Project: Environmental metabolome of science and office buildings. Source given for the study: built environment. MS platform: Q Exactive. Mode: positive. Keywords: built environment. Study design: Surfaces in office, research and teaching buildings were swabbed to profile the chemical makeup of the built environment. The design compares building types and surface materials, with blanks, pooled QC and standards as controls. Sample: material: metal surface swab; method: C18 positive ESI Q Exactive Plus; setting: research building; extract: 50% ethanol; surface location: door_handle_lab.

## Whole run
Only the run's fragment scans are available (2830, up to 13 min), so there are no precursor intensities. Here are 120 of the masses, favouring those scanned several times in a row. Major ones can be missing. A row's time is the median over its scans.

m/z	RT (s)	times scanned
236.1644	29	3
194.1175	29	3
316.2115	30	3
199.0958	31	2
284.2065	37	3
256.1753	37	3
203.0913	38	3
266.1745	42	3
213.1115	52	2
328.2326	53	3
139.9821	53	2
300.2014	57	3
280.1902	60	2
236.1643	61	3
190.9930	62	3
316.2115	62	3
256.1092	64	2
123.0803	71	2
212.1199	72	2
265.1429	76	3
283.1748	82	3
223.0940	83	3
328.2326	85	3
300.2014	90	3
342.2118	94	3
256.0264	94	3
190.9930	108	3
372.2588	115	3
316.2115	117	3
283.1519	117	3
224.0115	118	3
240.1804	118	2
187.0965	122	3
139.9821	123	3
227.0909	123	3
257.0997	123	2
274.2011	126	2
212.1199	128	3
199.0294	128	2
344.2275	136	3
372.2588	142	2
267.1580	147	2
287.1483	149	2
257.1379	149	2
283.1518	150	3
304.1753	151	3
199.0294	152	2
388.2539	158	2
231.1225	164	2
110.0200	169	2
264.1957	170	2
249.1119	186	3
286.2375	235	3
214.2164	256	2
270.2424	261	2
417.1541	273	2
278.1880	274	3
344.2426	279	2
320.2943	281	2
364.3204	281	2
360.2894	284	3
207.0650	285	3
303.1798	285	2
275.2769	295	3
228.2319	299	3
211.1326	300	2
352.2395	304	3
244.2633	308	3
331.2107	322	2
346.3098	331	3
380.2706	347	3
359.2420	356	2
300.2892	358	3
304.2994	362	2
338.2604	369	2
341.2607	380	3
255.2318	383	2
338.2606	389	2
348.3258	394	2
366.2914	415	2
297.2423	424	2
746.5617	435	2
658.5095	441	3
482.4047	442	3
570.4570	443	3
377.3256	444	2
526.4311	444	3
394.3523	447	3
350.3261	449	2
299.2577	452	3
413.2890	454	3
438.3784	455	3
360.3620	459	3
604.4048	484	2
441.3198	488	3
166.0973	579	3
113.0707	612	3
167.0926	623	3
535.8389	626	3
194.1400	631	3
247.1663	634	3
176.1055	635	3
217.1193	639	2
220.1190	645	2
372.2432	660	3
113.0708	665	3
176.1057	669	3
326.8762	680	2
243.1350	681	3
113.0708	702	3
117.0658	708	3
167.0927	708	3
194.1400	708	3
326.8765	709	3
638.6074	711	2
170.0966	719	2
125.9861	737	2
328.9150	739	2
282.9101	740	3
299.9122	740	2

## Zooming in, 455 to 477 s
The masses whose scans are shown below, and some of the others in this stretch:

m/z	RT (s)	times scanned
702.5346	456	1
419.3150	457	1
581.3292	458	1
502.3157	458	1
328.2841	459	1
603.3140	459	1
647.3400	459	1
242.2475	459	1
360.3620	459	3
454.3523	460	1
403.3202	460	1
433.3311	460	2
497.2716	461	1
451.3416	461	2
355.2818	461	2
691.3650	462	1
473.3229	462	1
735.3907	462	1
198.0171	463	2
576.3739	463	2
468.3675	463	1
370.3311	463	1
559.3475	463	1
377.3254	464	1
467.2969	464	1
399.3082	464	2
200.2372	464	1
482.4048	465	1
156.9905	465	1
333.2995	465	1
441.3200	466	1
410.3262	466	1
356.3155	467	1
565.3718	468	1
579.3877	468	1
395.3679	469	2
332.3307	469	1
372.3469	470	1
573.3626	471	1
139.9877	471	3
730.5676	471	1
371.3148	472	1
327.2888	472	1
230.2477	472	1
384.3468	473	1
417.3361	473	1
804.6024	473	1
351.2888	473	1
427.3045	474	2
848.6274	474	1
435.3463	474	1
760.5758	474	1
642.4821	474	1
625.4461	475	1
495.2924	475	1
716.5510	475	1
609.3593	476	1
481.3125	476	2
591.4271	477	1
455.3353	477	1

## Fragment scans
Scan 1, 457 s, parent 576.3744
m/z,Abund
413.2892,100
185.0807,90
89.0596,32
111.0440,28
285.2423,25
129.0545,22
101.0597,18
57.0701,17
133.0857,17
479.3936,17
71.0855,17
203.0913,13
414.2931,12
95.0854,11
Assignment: Best ion formula, uncertain: C29H54NO10+.
Annotated peaks: m/z 413.2892 C23H41O6+; m/z 285.2423 C17H33O3+; m/z 203.0913 C9H15O5+; m/z 185.0807 C9H13O4+; m/z 133.0857 C6H13O3+; m/z 129.0545 C6H9O3+; m/z 111.0440 C6H7O2+; m/z 101.0597 C5H9O2+; m/z 95.0854 C7H11+; m/z 89.0596 C4H9O2+; m/z 71.0855 C5H11+; m/z 57.0701 C4H9+

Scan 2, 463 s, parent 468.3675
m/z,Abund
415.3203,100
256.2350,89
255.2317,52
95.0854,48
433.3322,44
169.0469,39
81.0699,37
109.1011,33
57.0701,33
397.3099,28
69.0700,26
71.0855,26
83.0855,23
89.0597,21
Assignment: Best ion formula, uncertain: C27H50NO5+.
Annotated peaks: m/z 415.3203 C27H43O3+ (loss of 2 H2O + NH3); m/z 397.3099 C27H41O2+; m/z 255.2317 C16H31O2+; m/z 109.1011 C8H13+; m/z 95.0854 C7H11+; m/z 83.0855 C6H11+; m/z 81.0699 C6H9+; m/z 71.0855 C5H11+; m/z 69.0700 C5H9+; m/z 57.0701 C4H9+

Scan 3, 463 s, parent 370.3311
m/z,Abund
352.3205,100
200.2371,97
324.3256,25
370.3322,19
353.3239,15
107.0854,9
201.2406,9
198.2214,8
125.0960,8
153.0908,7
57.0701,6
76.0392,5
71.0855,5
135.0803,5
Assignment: C22H44NO3+; most likely C22H43NO3 as [M+H]+. No structure assigned. Class: Fatty Acyls.
Annotated peaks: m/z 370.3322 precursor; m/z 352.3205 C22H42NO2+ (loss of H2O); m/z 324.3256 C21H42NO+ (loss of CH2O2); m/z 200.2371 C13H30N+; m/z 198.2214 C13H28N+; m/z 153.0908 C9H13O2+; m/z 135.0803 C9H11O+; m/z 125.0960 C8H13O+; m/z 107.0854 C8H11+; m/z 76.0392 C2H6NO2+; m/z 71.0855 C5H11+; m/z 57.0701 C4H9+

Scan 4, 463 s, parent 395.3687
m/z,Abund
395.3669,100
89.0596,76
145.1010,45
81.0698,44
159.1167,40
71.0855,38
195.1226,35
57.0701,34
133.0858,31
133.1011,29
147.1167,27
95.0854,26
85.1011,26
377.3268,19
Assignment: Best ion formula, uncertain: C29H47+.
Annotated peaks: m/z 395.3669 precursor; m/z 159.1167 C12H15+; m/z 147.1167 C11H15+; m/z 145.1010 C11H13+; m/z 133.1011 C10H13+; m/z 95.0854 C7H11+; m/z 85.1011 C6H13+; m/z 81.0698 C6H9+; m/z 71.0855 C5H11+; m/z 57.0701 C4H9+

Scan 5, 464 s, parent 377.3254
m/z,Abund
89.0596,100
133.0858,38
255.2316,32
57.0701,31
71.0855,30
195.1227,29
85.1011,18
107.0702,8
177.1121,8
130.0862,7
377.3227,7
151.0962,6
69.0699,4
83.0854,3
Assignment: Tentatively 2-[2-[2-(2-tridecoxyethoxy)ethoxy]ethoxy]ethanol, CCCCCCCCCCCCCOCCOCCOCCOCCO or a related isomer (C21H44O5, [M+H]+). Class: Organooxygen compounds.
Annotated peaks: m/z 377.3227 precursor; m/z 195.1227 C8H19O5+; m/z 151.0962 C6H15O4+; m/z 107.0702 C4H11O3+; m/z 85.1011 C6H13+; m/z 71.0855 C5H11+; m/z 57.0701 C4H9+

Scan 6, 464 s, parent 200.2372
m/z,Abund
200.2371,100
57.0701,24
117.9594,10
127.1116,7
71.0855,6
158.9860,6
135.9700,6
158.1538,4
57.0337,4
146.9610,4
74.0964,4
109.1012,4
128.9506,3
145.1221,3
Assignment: Ion formula C13H30N+; adduct and structure open. Possibly formed in the source.

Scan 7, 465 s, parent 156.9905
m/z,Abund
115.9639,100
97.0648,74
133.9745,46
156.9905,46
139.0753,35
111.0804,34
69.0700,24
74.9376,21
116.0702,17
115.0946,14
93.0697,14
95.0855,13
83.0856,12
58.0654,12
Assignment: No formula scored well. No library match.

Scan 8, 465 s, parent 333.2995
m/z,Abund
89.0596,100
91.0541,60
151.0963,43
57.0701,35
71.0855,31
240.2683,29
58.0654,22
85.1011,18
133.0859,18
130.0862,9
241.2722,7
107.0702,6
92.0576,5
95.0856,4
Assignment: Tentatively 2-[2-(2-tridecoxyethoxy)ethoxy]ethanol, CCCCCCCCCCCCCOCCOCCOCCO or a related isomer (C19H40O4, [M+H]+). Class: Organooxygen compounds.
Annotated peaks: m/z 151.0963 C6H15O4+; m/z 107.0702 C4H11O3+; m/z 95.0856 C7H11+; m/z 91.0541 C7H7+; m/z 85.1011 C6H13+; m/z 71.0855 C5H11+; m/z 57.0701 C4H9+

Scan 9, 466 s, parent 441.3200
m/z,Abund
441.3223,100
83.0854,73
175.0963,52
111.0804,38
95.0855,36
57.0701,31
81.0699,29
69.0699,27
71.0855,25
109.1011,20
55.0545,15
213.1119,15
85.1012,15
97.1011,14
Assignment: Candidate ion formulas, none certain: C25H45O6+ 0.82. If right, neutral C25H44O6, [M+H]+. Under C25H45O6+: peaks explained: 213.1119 C11H17O4+, 175.0963 C8H15O4+, 111.0804 C7H11O+, 109.1011 C8H13+, 97.1011 C7H13+, 95.0855 C7H11+, 85.1012 C6H13+, 83.0854 C6H11+, 81.0699 C6H9+, 71.0855 C5H11+, 69.0699 C5H9+, 57.0701 C4H9+, 55.0545 C4H7+. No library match.

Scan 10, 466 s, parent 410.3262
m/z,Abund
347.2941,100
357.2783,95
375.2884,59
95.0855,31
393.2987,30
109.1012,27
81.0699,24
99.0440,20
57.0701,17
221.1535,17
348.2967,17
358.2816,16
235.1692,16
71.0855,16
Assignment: C24H44NO4+; most likely C24H40O4 as [M+NH4]+. No structure assigned.
Annotated peaks: m/z 393.2987 C24H41O4+ (loss of NH3); m/z 375.2884 C24H39O3+ (loss of H2O + NH3); m/z 357.2783 C24H37O2+ (loss of 2 H2O + NH3); m/z 347.2941 C23H39O2+ (loss of CH5NO2); m/z 235.1692 C15H23O2+; m/z 221.1535 C14H21O2+; m/z 109.1012 C8H13+; m/z 99.0440 C5H7O2+; m/z 95.0855 C7H11+; m/z 81.0699 C6H9+; m/z 71.0855 C5H11+; m/z 57.0701 C4H9+

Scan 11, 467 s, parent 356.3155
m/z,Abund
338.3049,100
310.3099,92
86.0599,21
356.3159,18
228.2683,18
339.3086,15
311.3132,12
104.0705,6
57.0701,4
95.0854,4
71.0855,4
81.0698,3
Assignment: C21H42NO3+; most likely C21H41NO3 as [M+H]+. No structure assigned.
Annotated peaks: m/z 356.3159 precursor; m/z 338.3049 C21H40NO2+ (loss of H2O); m/z 310.3099 C20H40NO+ (loss of CH2O2); m/z 228.2683 C15H34N+; m/z 104.0705 C4H10NO2+; m/z 95.0854 C7H11+; m/z 86.0599 C4H8NO+; m/z 57.0701 C4H9+
Chance of each structure for C21H41NO3 [M+H]+: CCCCCCCCCCCCCCCNC(=O)CCCCC(=O)O (in silico): 22%; other: 78%

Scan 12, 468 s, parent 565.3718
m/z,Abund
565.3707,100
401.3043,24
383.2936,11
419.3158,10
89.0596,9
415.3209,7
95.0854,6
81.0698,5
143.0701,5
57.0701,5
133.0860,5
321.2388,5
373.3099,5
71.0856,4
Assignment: C30H54NaO8+; most likely C30H54O8 as [M+Na]+. No structure assigned. Another ion of the same compound would help confirm this.
Annotated peaks: m/z 565.3707 precursor; m/z 419.3158 C26H43O4+; m/z 415.3209 C27H43O3+; m/z 373.3099 C25H41O2+; m/z 321.2388 C18H34NaO3+; m/z 143.0701 C7H11O3+; m/z 95.0854 C7H11+; m/z 81.0698 C6H9+; m/z 71.0856 C5H11+; m/z 57.0701 C4H9+

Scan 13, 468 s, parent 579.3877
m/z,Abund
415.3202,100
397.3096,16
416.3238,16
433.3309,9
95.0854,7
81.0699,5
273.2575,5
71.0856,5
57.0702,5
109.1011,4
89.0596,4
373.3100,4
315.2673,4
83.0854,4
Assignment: C33H55O8+; most likely C33H54O8 as [M+H]+. No structure assigned.
Annotated peaks: m/z 433.3309 C27H45O4+; m/z 415.3202 C27H43O3+; m/z 397.3096 C27H41O2+; m/z 373.3100 C25H41O2+; m/z 273.2575 C20H33+; m/z 109.1011 C8H13+; m/z 95.0854 C7H11+; m/z 81.0699 C6H9+; m/z 71.0856 C5H11+; m/z 57.0702 C4H9+

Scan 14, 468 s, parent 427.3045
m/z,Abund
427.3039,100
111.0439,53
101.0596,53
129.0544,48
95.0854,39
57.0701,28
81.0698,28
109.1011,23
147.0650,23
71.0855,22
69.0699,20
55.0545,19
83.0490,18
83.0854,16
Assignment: Small ions: 147.0650 C6H11O4+, 129.0544 C6H9O3+, 111.0439 C6H7O2+, 109.1011 C8H13+, 101.0596 C5H9O2+, 95.0854 C7H11+, 83.0854 C6H11+, 83.0490 C5H7O+, 81.0698 C6H9+, 71.0855 C5H11+, 69.0699 C5H9+, 57.0701 C4H9+, 55.0545 C4H7+. No formula scored well. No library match.

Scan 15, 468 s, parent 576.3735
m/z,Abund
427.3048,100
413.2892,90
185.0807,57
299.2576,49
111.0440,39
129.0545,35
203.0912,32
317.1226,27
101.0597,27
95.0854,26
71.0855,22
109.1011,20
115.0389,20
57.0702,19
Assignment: Best ion formula, uncertain: C29H54NO10+.
Annotated peaks: m/z 427.3048 C24H43O6+; m/z 413.2892 C23H41O6+; m/z 317.1226 C14H21O8+; m/z 299.2576 C18H35O3+; m/z 203.0912 C9H15O5+; m/z 185.0807 C9H13O4+; m/z 129.0545 C6H9O3+; m/z 115.0389 C5H7O3+; m/z 111.0440 C6H7O2+; m/z 109.1011 C8H13+; m/z 101.0597 C5H9O2+; m/z 95.0854 C7H11+; m/z 71.0855 C5H11+; m/z 57.0702 C4H9+

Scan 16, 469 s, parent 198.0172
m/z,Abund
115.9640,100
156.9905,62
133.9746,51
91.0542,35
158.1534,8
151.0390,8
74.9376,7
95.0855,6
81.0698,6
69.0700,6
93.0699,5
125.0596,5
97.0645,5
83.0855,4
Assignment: No formula scored well. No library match.

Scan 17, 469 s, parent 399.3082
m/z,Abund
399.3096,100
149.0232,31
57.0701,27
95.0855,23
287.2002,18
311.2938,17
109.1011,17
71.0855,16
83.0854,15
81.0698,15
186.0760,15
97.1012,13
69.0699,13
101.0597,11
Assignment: Comes out with scan 5, and together they fit one molecule, C21H44O5, as [M+H]+ there and [M+Na]+ here. So this ion is probably C21H44NaO5+.
Annotated peaks: m/z 399.3096 precursor; m/z 311.2938 C20H39O2+; m/z 109.1011 C8H13+; m/z 101.0597 C5H9O2+; m/z 97.1012 C7H13+; m/z 95.0855 C7H11+; m/z 83.0854 C6H11+; m/z 81.0698 C6H9+; m/z 71.0855 C5H11+; m/z 69.0699 C5H9+; m/z 57.0701 C4H9+

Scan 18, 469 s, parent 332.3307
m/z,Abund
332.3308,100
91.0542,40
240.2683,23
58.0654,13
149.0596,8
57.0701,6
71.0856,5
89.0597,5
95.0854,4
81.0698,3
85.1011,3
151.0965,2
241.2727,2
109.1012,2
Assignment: [M]+ of C23H42N: Benzyl-dimethyl-tetradecylammonium, CCCCCCCCCCCCCC[N+](C)(C)Cc1ccccc1, or an isomer much like it. Class: Benzene and substituted derivatives.
Annotated peaks: m/z 332.3308 precursor; m/z 240.2683 C16H34N+ (loss of C7H8); m/z 109.1012 C8H13+; m/z 95.0854 C7H11+; m/z 91.0542 C7H7+; m/z 85.1011 C6H13+; m/z 81.0698 C6H9+; m/z 71.0856 C5H11+; m/z 58.0654 C3H8N+; m/z 57.0701 C4H9+

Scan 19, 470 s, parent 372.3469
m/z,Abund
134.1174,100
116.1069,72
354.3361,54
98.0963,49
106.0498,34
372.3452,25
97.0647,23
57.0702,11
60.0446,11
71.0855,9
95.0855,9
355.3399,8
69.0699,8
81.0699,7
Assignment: C22H46NO3+; most likely C22H45NO3 as [M+H]+. No structure assigned. Class: Fatty Acyls.
Annotated peaks: m/z 372.3452 precursor; m/z 354.3361 C22H44NO2+ (loss of H2O); m/z 134.1174 C6H16NO2+; m/z 116.1069 C6H14NO+; m/z 106.0498 C3H8NO3+; m/z 98.0963 C6H12N+; m/z 97.0647 C6H9O+; m/z 95.0855 C7H11+; m/z 81.0699 C6H9+; m/z 71.0855 C5H11+; m/z 69.0699 C5H9+; m/z 60.0446 C2H6NO+; m/z 57.0702 C4H9+
Chance of each structure for C22H45NO3 [M+H]+: N,N-bis(2-hydroxypropyl)hexadecanamide, CCCCCCCCCCCCCCCC(=O)N(CC(C)O)CC(C)O: 47%; other: 53%

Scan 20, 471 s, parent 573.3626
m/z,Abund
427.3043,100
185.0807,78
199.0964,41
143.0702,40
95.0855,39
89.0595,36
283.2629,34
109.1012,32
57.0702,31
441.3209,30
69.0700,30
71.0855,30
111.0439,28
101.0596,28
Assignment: Best ion formula, uncertain: C30H53O10+. A better scan would help confirm this.
Annotated peaks: m/z 441.3209 C25H45O6+; m/z 427.3043 C24H43O6+; m/z 283.2629 C18H35O2+; m/z 199.0964 C10H15O4+; m/z 185.0807 C9H13O4+; m/z 143.0702 C7H11O3+; m/z 111.0439 C6H7O2+; m/z 109.1012 C8H13+; m/z 101.0596 C5H9O2+; m/z 95.0855 C7H11+; m/z 89.0595 C4H9O2+; m/z 71.0855 C5H11+; m/z 69.0700 C5H9+; m/z 57.0702 C4H9+

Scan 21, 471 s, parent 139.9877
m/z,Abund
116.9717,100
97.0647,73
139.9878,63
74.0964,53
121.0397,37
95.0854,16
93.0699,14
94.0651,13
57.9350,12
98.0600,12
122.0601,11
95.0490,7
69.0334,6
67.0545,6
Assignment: Likely inorganic or metal-containing ion. A better scan would help confirm this.

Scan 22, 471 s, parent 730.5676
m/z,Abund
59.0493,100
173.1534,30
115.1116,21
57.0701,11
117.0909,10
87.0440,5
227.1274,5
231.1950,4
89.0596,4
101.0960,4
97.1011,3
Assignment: C37H80NO12+; most likely C37H76O12 as [M+NH4]+. No structure assigned.
Annotated peaks: m/z 231.1950 C13H27O3+; m/z 227.1274 C12H19O4+; m/z 173.1534 C10H21O2+; m/z 117.0909 C6H13O2+; m/z 115.1116 C7H15O+; m/z 87.0440 C4H7O2+; m/z 59.0493 C3H7O+; m/z 57.0701 C4H9+
Chance of each structure for C37H76O12 [M+NH4]+: CCCCOCC(C)OCC(C)OCC(C)OCC(C)OCC(C)OCC(C)OCC(C)OCC(C)OCC(C)OCC(C)OCC(C)O: 20%; CCCCOC(C)COC(C)COC(C)COC(C)COC(C)COC(C)COC(C)COC(C)COC(C)COC(C)COC(C)CO: 11%; other: 69%

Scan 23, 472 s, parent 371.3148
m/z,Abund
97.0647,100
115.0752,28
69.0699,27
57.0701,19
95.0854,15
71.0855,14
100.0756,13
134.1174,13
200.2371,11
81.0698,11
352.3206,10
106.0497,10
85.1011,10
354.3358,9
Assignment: C22H43O4+; most likely C22H42O4 as [M+H]+. No structure assigned.
Annotated peaks: m/z 115.0752 C6H11O2+; m/z 97.0647 C6H9O+; m/z 95.0854 C7H11+; m/z 85.1011 C6H13+; m/z 81.0698 C6H9+; m/z 71.0855 C5H11+; m/z 69.0699 C5H9+; m/z 57.0701 C4H9+

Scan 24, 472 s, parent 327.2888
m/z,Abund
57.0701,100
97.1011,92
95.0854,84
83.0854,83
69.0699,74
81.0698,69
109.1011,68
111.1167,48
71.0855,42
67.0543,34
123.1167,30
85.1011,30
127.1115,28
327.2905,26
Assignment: Ion formula C20H39O3+; adduct and structure open.
Annotated peaks: m/z 327.2905 precursor; m/z 127.1115 C8H15O+; m/z 123.1167 C9H15+; m/z 111.1167 C8H15+; m/z 109.1011 C8H13+; m/z 97.1011 C7H13+; m/z 95.0854 C7H11+; m/z 85.1011 C6H13+; m/z 83.0854 C6H11+; m/z 81.0698 C6H9+; m/z 71.0855 C5H11+; m/z 69.0699 C5H9+; m/z 67.0543 C5H7+; m/z 57.0701 C4H9+

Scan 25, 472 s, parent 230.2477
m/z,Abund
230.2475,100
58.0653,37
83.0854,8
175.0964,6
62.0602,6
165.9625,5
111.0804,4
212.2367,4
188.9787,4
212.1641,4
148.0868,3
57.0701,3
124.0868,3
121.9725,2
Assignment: C14H32NO+; most likely C14H31NO as [M+H]+. No structure assigned.
Annotated peaks: m/z 230.2475 precursor; m/z 212.2367 C14H30N+ (loss of H2O); m/z 83.0854 C6H11+; m/z 62.0602 C2H8NO+; m/z 58.0653 C3H8N+; m/z 57.0701 C4H9+

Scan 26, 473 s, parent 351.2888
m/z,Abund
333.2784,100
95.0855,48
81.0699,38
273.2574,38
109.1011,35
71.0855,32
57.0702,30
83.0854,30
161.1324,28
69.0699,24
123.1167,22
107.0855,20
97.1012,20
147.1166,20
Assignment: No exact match. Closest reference: FA 18:2 ([M+H]+ 281.2475), shifted by +70.0419 (+C4H6O). Formula C22H38O3, [M+H]+. The formula is firmer than the structure.
Annotated peaks: m/z 333.2784 C22H37O2+ (loss of H2O); m/z 161.1324 C12H17+; m/z 147.1166 C11H15+; m/z 123.1167 C9H15+; m/z 109.1011 C8H13+; m/z 107.0855 C8H11+; m/z 97.1012 C7H13+; m/z 95.0855 C7H11+; m/z 83.0854 C6H11+; m/z 81.0699 C6H9+; m/z 71.0855 C5H11+; m/z 69.0699 C5H9+; m/z 57.0702 C4H9+

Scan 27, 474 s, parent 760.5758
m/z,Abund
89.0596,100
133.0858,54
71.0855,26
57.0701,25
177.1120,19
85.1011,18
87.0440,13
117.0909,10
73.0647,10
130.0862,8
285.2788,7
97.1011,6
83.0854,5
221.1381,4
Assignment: Tentatively CCCCCCCCCCCCCCOCCOCCOCCOCCOCCOCCOCCOCCOCCOCCOCCOCCO or a related isomer (C38H78O13, [M+NH4]+). Class: Organooxygen compounds.
Annotated peaks: m/z 285.2788 C18H37O2+; m/z 221.1381 C10H21O5+; m/z 177.1120 C8H17O4+; m/z 133.0858 C6H13O3+; m/z 117.0909 C6H13O2+; m/z 97.1011 C7H13+; m/z 89.0596 C4H9O2+; m/z 87.0440 C4H7O2+; m/z 85.1011 C6H13+; m/z 83.0854 C6H11+; m/z 73.0647 C4H9O+; m/z 71.0855 C5H11+; m/z 57.0701 C4H9+

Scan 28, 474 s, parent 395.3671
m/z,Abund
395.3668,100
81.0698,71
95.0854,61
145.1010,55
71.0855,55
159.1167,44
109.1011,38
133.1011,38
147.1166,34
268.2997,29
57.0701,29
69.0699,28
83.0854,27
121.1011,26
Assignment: C29H47+; most likely C29H50O2 as [M+H-2H2O]+. No structure assigned. Class: Steroids and steroid derivatives.
Annotated peaks: m/z 395.3668 precursor; m/z 159.1167 C12H15+; m/z 147.1166 C11H15+; m/z 145.1010 C11H13+; m/z 133.1011 C10H13+; m/z 121.1011 C9H13+; m/z 109.1011 C8H13+; m/z 95.0854 C7H11+; m/z 83.0854 C6H11+; m/z 81.0698 C6H9+; m/z 71.0855 C5H11+; m/z 69.0699 C5H9+; m/z 57.0701 C4H9+

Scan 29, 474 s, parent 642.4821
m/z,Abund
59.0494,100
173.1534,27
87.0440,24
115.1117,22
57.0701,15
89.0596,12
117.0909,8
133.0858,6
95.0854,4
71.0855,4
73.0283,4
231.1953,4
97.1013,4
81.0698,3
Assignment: Small ions: 173.1534 C10H21O2+, 133.0858 C6H13O3+, 117.0909 C6H13O2+, 115.1117 C7H15O+, 89.0596 C4H9O2+, 87.0440 C4H7O2+, 59.0494 C3H7O+, 57.0701 C4H9+. No formula scored well. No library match.

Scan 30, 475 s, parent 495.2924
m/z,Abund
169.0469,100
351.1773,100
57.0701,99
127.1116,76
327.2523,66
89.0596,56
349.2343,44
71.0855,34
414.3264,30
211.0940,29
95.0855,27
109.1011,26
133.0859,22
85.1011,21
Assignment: Losses from the precursor: C6H10O4 to 349.2343. Small ions: 133.0859 C6H13O3+, 127.1116 C8H15O+, 109.1011 C8H13+, 95.0855 C7H11+, 89.0596 C4H9O2+, 85.1011 C6H13+, 71.0855 C5H11+, 57.0701 C4H9+. Commonly read as 133.0859 (polyethylene glycol unit), 89.0596 (polyethylene glycol unit), though other structures fit. Candidate ion formulas, none certain: C25H44NaO8+ 0.30. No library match.

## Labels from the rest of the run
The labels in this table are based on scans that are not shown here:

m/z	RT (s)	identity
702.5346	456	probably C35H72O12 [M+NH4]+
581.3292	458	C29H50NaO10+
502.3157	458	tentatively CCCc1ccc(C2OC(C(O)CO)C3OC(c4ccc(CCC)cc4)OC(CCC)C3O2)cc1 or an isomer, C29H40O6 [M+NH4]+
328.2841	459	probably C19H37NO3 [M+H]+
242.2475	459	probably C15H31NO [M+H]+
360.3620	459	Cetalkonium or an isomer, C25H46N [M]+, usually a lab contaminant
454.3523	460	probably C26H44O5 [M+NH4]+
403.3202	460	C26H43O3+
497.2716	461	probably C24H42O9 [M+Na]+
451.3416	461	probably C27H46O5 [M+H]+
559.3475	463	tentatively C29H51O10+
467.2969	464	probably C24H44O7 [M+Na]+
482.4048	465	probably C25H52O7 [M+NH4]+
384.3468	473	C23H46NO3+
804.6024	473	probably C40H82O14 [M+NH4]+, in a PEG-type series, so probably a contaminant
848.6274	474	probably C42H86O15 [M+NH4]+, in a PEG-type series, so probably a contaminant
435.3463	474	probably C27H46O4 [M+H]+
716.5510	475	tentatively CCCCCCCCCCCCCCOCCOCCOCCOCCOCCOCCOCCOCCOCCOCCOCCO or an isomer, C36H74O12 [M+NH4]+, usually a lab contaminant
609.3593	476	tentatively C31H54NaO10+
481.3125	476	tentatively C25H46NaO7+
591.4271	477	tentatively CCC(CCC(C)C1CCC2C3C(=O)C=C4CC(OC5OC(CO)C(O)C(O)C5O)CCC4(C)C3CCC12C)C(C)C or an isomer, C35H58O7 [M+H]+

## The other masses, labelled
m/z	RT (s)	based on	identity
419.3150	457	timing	probably [M+H-H2O]+ of the molecule that gives 454.3523 (C26H44O5)
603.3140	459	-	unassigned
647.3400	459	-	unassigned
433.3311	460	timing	probably [M+H-H2O]+ of the molecule that gives 451.3416 (C27H46O5)
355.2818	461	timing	probably [M+Na]+ of the molecule that gives 333.2995 (tentatively 2-[2-(2-tridecoxyethoxy)ethoxy]ethanol or an isomer), usually a lab contaminant
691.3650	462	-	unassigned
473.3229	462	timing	probably [M+Na]+ of the molecule that gives 451.3416 (C27H46O5)
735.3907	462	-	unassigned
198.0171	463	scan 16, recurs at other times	unassigned (perhaps background, or a peak's tail)
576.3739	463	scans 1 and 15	tentatively C29H54NO10+
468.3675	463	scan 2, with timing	probably [M+NH4]+ of the molecule that gives 451.3416 (C27H46O5)
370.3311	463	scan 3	probably C22H43NO3 [M+H]+
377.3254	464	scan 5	tentatively 2-[2-[2-(2-tridecoxyethoxy)ethoxy]ethoxy]ethanol or an isomer, C21H44O5 [M+H]+, usually a lab contaminant
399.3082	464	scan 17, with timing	probably [M+Na]+ of the molecule that gives 377.3254 (C21H44O5), usually a lab contaminant
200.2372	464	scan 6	probably C13H30N+
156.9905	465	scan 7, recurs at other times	unassigned (perhaps background, or a peak's tail)
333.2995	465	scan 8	tentatively 2-[2-(2-tridecoxyethoxy)ethoxy]ethanol or an isomer, C19H40O4 [M+H]+, usually a lab contaminant
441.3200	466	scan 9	unassigned
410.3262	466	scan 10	probably C24H40O4 [M+NH4]+
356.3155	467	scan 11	probably C21H41NO3 [M+H]+
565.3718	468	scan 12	probably C30H54O8 [M+Na]+
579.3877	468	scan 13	probably C33H54O8 [M+H]+
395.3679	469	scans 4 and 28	probably C29H50O2 [M+H-2H2O]+
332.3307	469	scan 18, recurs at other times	Benzyl-dimethyl-tetradecylammonium or an isomer, C23H42N [M]+, usually a lab contaminant (perhaps background, or a peak's tail)
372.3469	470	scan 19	probably C22H45NO3 [M+H]+
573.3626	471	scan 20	tentatively C30H53O10+
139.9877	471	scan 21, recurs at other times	probably an inorganic or metal-containing ion (perhaps background, or a peak's tail)
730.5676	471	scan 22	probably C37H76O12 [M+NH4]+
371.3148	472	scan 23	probably C22H42O4 [M+H]+
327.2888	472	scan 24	C20H39O3+
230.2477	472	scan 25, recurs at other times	probably C14H31NO [M+H]+ (perhaps background, or a peak's tail)
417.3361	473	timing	probably [M+H-H2O]+ of the molecule that gives 435.3463 (C27H46O4)
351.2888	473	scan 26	probably C22H38O3 [M+H]+
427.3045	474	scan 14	unassigned
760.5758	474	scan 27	tentatively CCCCCCCCCCCCCCOCCOCCOCCOCCOCCOCCOCCOCCOCCOCCOCCOCCO or an isomer, C38H78O13 [M+NH4]+, usually a lab contaminant
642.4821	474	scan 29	unassigned
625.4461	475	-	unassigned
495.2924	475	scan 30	unassigned
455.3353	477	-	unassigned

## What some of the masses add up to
- At 460 s, 2 masses probably come from one molecule, C26H44O5: 454.3523 [M+NH4]+ and 419.3150 [M+H-H2O]+.
- At 461 s, 4 masses probably come from one molecule, C27H46O5: 451.3416 [M+H]+, 473.3229 [M+Na]+, 468.3675 [M+NH4]+ and 433.3311 [M+H-H2O]+.
- At 464 s, 2 masses probably come from one molecule, tentatively 2-[2-[2-(2-tridecoxyethoxy)ethoxy]ethoxy]ethanol or an isomer (C21H44O5), usually a lab contaminant: 377.3254 [M+H]+ and 399.3082 [M+Na]+.
- At 465 s, 2 masses probably come from one molecule, tentatively 2-[2-(2-tridecoxyethoxy)ethoxy]ethanol or an isomer (C19H40O4), usually a lab contaminant: 333.2995 [M+H]+ and 355.2818 [M+Na]+.
- At 474 s, 2 masses probably come from one molecule, C27H46O4: 435.3463 [M+H]+ and 417.3361 [M+H-H2O]+.